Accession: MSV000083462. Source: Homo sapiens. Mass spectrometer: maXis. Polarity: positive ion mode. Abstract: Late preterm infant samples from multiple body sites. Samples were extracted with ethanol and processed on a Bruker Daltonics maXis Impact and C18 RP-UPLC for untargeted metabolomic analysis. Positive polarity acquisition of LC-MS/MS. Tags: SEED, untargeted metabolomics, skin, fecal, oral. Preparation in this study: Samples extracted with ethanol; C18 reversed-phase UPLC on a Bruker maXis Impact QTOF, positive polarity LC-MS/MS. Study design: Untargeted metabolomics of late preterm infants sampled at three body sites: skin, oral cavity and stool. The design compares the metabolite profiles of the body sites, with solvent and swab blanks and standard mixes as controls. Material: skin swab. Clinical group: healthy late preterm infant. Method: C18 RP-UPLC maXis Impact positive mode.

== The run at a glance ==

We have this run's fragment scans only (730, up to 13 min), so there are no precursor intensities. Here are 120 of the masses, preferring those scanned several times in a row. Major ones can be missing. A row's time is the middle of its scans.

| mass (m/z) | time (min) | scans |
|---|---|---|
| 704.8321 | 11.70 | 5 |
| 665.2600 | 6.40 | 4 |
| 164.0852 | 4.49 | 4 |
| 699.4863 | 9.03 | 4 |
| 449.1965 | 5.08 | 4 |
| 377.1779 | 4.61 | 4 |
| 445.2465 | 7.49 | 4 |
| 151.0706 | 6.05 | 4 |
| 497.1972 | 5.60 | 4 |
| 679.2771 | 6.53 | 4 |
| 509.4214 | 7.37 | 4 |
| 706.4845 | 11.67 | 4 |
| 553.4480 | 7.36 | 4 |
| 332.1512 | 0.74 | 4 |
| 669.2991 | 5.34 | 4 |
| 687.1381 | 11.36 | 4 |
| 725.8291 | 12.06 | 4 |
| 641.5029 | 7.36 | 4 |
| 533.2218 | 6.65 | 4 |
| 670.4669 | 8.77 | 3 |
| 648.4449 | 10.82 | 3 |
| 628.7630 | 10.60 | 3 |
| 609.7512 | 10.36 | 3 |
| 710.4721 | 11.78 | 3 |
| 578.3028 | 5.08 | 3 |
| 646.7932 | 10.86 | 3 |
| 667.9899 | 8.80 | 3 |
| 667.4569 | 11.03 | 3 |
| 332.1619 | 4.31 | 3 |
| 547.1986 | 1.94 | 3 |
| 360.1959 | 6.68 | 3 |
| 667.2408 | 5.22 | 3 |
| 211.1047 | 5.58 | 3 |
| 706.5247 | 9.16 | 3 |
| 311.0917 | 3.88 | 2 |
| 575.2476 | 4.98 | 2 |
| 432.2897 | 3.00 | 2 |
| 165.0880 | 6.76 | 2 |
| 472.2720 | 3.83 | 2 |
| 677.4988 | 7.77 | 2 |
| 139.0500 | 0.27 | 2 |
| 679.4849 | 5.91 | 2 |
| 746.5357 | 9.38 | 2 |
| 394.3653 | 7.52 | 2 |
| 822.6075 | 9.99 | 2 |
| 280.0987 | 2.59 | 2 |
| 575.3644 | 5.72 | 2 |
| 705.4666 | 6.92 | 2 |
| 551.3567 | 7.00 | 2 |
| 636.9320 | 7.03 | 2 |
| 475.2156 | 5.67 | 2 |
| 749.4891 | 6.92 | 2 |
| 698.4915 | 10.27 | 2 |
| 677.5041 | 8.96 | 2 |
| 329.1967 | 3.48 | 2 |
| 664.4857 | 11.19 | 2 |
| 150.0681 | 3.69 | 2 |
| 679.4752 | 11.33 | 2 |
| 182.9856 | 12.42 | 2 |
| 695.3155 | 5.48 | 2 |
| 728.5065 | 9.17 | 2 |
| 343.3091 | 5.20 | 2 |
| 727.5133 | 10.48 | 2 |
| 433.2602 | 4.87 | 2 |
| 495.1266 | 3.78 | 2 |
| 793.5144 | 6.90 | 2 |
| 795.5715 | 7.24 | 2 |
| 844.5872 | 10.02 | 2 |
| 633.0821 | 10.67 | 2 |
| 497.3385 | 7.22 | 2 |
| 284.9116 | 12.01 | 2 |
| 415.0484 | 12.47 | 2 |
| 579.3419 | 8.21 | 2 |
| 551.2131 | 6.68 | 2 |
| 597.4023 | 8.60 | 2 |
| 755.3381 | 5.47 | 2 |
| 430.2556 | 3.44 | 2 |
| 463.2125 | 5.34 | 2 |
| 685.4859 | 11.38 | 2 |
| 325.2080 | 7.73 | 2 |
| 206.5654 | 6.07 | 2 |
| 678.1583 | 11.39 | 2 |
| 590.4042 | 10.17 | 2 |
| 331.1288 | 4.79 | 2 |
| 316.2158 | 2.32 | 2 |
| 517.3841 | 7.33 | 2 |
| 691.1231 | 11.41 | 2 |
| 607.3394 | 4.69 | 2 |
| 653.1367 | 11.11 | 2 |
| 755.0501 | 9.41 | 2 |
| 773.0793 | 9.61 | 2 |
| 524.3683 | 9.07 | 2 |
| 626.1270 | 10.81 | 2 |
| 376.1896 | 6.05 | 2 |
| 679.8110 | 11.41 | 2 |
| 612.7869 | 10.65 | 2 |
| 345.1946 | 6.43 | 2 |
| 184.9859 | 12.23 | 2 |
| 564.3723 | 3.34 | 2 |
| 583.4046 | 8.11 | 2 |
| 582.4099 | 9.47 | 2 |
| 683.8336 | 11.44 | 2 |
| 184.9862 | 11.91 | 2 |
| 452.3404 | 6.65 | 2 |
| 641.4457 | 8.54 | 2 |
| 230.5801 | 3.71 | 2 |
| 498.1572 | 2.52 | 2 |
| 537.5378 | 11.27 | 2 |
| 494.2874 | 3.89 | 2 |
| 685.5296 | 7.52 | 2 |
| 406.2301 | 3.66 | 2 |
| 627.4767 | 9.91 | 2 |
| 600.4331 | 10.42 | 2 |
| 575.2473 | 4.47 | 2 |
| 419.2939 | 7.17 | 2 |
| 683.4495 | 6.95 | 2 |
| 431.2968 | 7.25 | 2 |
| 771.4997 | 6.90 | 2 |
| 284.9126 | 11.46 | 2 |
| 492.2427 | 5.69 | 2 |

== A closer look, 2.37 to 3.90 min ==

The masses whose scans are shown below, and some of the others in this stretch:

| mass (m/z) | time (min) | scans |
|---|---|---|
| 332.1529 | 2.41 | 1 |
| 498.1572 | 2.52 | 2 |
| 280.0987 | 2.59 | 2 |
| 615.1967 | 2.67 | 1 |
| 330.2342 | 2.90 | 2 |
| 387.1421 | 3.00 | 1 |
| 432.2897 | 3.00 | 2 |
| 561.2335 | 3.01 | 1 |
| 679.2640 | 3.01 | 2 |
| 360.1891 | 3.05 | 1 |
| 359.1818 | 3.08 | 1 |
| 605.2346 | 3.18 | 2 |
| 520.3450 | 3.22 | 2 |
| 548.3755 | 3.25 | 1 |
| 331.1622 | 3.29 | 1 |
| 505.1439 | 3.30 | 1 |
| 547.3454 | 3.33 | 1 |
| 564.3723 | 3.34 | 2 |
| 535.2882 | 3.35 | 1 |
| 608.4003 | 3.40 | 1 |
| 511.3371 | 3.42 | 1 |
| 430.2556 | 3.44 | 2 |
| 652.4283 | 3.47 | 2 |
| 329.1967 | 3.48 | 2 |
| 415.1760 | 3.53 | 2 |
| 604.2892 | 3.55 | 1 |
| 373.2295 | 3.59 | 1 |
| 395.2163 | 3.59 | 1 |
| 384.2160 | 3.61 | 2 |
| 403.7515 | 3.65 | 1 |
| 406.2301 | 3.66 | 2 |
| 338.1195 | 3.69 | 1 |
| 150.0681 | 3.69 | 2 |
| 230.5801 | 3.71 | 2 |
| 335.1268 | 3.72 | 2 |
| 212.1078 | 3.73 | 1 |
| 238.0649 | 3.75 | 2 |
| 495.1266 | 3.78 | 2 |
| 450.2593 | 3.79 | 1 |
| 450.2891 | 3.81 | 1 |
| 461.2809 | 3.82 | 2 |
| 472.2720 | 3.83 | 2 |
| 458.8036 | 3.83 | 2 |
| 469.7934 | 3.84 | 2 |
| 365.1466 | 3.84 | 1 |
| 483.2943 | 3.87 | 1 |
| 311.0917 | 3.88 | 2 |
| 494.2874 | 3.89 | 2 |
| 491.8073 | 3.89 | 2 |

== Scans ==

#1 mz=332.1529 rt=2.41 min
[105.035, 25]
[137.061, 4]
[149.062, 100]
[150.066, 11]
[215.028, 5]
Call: Composition C18H22NO5+; not identified further. Some main peaks are unassigned, so the spectrum may be mixed.

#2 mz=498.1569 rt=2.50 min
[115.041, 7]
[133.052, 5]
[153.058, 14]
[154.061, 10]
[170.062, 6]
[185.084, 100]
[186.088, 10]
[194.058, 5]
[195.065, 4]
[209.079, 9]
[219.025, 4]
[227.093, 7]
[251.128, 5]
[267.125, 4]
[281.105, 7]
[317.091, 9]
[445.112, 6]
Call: Tentative composition C19H29N3NaO9S+. Another ion of the same compound would help confirm this. Confidence 0.85.
Annotated peaks:
153.058 = C5H13O3S+

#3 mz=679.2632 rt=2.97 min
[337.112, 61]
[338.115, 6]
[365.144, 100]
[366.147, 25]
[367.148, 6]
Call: Candidate ion formulas, none certain: C33H43O15+, score 0.28.

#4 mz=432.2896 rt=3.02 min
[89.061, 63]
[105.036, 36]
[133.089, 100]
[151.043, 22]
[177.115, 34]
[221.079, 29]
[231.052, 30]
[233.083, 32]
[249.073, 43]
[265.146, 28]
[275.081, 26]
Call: Tentative composition C24H38N3O4+. A better scan would help confirm this. Confidence 0.74.
Annotated peaks:
233.083 = C13H13O4+
265.146 = C15H21O4+

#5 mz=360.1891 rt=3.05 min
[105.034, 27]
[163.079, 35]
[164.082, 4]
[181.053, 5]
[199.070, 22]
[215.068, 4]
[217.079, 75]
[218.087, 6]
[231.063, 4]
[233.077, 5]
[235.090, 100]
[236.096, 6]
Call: Tentative composition C19H26N3O4+. A better scan would help confirm this. Some main peaks are unassigned, so the spectrum may be mixed.

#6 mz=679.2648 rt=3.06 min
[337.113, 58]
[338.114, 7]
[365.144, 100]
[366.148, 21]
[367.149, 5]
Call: Candidate ion formulas, none certain: C33H43O15+, score 0.21.

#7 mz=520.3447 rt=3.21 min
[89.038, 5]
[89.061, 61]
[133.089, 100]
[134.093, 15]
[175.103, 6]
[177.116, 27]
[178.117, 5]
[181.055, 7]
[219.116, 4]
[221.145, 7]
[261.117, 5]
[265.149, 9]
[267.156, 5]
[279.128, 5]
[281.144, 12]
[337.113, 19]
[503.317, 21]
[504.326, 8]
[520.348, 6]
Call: Losses from the precursor: NH3 to 503.317. Fragments with one fitting formula: 89.061 C4H9O2+. Commonly read as 89.061 (polyethylene glycol unit), though other structures fit.

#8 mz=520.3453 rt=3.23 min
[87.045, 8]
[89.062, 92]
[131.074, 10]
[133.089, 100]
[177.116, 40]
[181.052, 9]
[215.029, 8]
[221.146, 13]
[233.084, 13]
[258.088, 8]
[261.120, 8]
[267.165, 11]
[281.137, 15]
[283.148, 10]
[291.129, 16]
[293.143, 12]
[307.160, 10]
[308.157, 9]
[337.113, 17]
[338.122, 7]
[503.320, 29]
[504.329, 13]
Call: Losses from the precursor: NH3 to 503.320. Fragments with one fitting formula: 87.045 C4H7O2+.

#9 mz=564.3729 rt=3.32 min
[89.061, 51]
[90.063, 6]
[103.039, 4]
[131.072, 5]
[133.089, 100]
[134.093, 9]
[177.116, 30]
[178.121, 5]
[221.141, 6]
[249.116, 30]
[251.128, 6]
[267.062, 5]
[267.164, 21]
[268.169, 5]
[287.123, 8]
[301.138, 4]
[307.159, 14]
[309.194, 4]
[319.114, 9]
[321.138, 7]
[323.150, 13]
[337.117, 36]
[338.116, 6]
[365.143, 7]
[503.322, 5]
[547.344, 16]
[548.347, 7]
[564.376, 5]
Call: Losses from the precursor: NH3 to 547.344. Fragments with one fitting formula: 89.061 C4H9O2+. Commonly read as 89.061 (polyethylene glycol unit), though other structures fit.

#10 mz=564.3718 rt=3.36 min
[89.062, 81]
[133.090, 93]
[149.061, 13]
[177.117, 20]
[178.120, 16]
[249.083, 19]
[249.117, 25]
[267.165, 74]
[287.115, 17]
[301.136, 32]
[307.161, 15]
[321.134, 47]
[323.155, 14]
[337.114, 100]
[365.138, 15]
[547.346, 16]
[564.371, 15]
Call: Tentative composition C28H54NO10+. This spectrum alone may not be enough to confirm it. Confidence 0.56.
Annotated peaks:
149.061 = C9H9O2+
287.115 = C13H19O7+
337.114 = C13H21O10+
547.346 = C28H51O10+ (NH3 lost)
564.371 = precursor

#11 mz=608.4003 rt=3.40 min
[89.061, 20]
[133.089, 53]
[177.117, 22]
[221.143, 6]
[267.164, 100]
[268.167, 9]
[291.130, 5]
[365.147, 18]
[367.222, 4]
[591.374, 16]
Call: Losses from the precursor: NH3 to 591.374. Fragments with one fitting formula: 89.061 C4H9O2+. Commonly read as 89.061 (polyethylene glycol unit), though other structures fit.

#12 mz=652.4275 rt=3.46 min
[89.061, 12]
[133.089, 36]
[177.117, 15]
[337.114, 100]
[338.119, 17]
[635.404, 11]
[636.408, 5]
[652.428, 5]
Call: Losses from the precursor: NH3 to 635.404. Fragments with one fitting formula: 89.061 C4H9O2+.

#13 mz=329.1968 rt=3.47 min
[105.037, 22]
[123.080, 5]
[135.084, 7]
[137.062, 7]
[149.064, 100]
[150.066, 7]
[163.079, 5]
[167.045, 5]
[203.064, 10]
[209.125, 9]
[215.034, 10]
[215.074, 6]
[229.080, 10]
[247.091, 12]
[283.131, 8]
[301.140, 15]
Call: Composition C17H29O6+; not identified further. Another ion of the same compound would help confirm this. Some main peaks are unassigned, so the spectrum may be mixed.

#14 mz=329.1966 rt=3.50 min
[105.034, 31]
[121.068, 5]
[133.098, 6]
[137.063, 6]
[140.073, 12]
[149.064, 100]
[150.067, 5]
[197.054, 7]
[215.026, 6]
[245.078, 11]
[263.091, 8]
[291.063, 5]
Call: Composition C17H29O6+; not identified further. Another ion of the same compound would help confirm this. Some main peaks are unassigned, so the spectrum may be mixed.

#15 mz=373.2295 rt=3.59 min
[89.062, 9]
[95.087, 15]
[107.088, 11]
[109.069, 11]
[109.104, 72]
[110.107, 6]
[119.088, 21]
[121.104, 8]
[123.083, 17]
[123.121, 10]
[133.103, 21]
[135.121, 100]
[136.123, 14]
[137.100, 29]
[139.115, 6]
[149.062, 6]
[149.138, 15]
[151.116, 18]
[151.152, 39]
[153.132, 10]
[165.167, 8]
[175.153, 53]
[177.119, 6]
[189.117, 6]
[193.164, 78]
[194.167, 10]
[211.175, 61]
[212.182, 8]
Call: Losses from the precursor: C6H10O5 to 211.175, C6H12O6 to 193.164. Fragments with one fitting formula: 95.087 C7H11+.

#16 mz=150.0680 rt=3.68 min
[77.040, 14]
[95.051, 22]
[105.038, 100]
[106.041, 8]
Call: Tentative composition C7H8N3O+. A better scan would help confirm this. Some main peaks are unassigned, so the spectrum may be mixed.

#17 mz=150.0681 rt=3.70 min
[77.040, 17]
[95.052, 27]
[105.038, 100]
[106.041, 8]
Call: Tentative composition C7H8N3O+. A better scan would help confirm this. Some main peaks are unassigned, so the spectrum may be mixed.

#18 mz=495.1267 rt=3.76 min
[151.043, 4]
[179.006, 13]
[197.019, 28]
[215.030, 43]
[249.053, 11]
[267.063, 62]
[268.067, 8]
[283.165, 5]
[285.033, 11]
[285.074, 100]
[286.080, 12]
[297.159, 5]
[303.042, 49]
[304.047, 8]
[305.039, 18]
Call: Candidate ion formulas, none certain: C21H23N2O12+, score 0.13.

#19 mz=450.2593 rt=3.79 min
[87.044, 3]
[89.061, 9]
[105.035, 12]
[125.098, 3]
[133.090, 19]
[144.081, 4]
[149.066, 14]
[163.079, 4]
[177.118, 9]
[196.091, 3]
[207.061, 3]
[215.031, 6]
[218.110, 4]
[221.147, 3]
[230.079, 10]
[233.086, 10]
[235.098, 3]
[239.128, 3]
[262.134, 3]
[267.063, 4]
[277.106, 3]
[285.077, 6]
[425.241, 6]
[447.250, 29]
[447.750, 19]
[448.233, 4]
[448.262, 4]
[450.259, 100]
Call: Tentative composition C21H37N3NaO6+. Another ion of the same compound would help confirm this.

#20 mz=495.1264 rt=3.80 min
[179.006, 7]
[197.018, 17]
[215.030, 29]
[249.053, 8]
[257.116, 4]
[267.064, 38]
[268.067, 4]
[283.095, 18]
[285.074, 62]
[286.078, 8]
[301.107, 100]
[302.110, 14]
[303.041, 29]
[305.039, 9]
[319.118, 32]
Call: Candidate ion formulas, none certain: C21H23N2O12+, score 0.29.

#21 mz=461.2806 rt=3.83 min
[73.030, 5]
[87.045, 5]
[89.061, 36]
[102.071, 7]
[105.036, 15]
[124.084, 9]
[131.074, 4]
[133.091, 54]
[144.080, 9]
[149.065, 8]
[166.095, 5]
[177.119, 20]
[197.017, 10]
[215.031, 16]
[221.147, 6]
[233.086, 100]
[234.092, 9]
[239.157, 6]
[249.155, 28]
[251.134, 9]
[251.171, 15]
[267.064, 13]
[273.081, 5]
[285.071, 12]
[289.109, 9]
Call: Fragments with one fitting formula: 89.061 C4H9O2+, 87.045 C4H7O2+. Commonly read as 89.061 (polyethylene glycol unit), though other structures fit.

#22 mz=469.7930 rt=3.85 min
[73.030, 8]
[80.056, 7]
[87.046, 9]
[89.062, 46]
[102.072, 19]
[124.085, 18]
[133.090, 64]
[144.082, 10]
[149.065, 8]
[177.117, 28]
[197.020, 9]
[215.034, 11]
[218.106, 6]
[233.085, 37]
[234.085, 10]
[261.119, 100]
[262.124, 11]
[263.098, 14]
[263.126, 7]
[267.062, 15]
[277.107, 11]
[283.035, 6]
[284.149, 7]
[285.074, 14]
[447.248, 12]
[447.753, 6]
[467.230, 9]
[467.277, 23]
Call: Fragments with one fitting formula: 87.046 C4H7O2+, 73.030 C3H5O2+.

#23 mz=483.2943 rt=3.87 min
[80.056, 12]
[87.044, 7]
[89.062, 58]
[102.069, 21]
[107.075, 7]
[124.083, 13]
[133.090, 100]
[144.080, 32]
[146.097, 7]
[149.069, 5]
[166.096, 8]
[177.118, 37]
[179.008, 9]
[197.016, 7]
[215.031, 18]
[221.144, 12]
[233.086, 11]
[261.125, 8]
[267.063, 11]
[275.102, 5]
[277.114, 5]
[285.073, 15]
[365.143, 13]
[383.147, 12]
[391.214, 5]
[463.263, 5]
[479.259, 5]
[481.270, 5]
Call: Fragments with one fitting formula: 89.062 C4H9O2+, 87.044 C4H7O2+. Commonly read as 89.062 (polyethylene glycol unit), though other structures fit.

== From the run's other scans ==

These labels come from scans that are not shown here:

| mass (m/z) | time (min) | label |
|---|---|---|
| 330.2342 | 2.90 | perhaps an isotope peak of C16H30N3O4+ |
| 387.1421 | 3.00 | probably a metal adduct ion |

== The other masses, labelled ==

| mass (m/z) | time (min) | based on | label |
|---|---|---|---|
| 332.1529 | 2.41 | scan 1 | probably C18H22NO5+ (the spectrum may be mixed) |
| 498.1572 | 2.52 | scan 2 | tentatively C19H29N3NaO9S+ |
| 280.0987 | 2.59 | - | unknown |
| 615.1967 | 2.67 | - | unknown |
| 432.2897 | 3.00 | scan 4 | tentatively C24H38N3O4+ |
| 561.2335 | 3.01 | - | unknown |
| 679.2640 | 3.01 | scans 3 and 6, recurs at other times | unknown (perhaps background, or a peak's tail) |
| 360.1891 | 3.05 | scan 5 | tentatively C19H26N3O4+ (the spectrum may be mixed) |
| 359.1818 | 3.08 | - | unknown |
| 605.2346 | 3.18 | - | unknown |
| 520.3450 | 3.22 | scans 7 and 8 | unknown |
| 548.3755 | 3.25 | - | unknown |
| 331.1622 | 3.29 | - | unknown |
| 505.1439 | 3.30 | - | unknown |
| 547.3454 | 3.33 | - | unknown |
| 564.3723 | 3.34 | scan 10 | tentatively C28H54NO10+ |
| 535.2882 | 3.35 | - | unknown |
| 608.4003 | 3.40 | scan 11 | unknown |
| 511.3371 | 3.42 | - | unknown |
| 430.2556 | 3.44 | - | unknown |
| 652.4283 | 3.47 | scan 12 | unknown |
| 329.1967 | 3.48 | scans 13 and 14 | probably C17H29O6+ (the spectrum may be mixed) |
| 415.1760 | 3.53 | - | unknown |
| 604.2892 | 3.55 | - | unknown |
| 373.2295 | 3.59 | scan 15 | unknown |
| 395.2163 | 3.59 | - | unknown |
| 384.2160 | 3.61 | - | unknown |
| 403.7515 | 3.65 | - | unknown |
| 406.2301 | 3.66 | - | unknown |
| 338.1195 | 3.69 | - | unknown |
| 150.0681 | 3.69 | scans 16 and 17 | tentatively C7H8N3O+ (the spectrum may be mixed) |
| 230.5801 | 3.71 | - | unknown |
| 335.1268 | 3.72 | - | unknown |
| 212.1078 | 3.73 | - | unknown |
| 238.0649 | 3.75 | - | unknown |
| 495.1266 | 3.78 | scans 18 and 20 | unknown |
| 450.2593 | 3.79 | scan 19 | tentatively C21H37N3NaO6+ |
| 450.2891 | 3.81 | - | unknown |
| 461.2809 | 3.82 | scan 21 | unknown |
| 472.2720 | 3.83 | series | likely a PEG-type polymer or detergent, in a series with steps of C2H4O |
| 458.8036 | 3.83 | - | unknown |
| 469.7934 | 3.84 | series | likely a PEG-type polymer or detergent, in a series with steps of C2H4O |
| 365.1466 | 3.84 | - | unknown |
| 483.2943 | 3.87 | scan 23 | unknown |
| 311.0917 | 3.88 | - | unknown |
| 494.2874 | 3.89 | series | likely a PEG-type polymer or detergent, in a series with steps of C2H4O |
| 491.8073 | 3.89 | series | likely a PEG-type polymer or detergent, in a series with steps of C2H4O |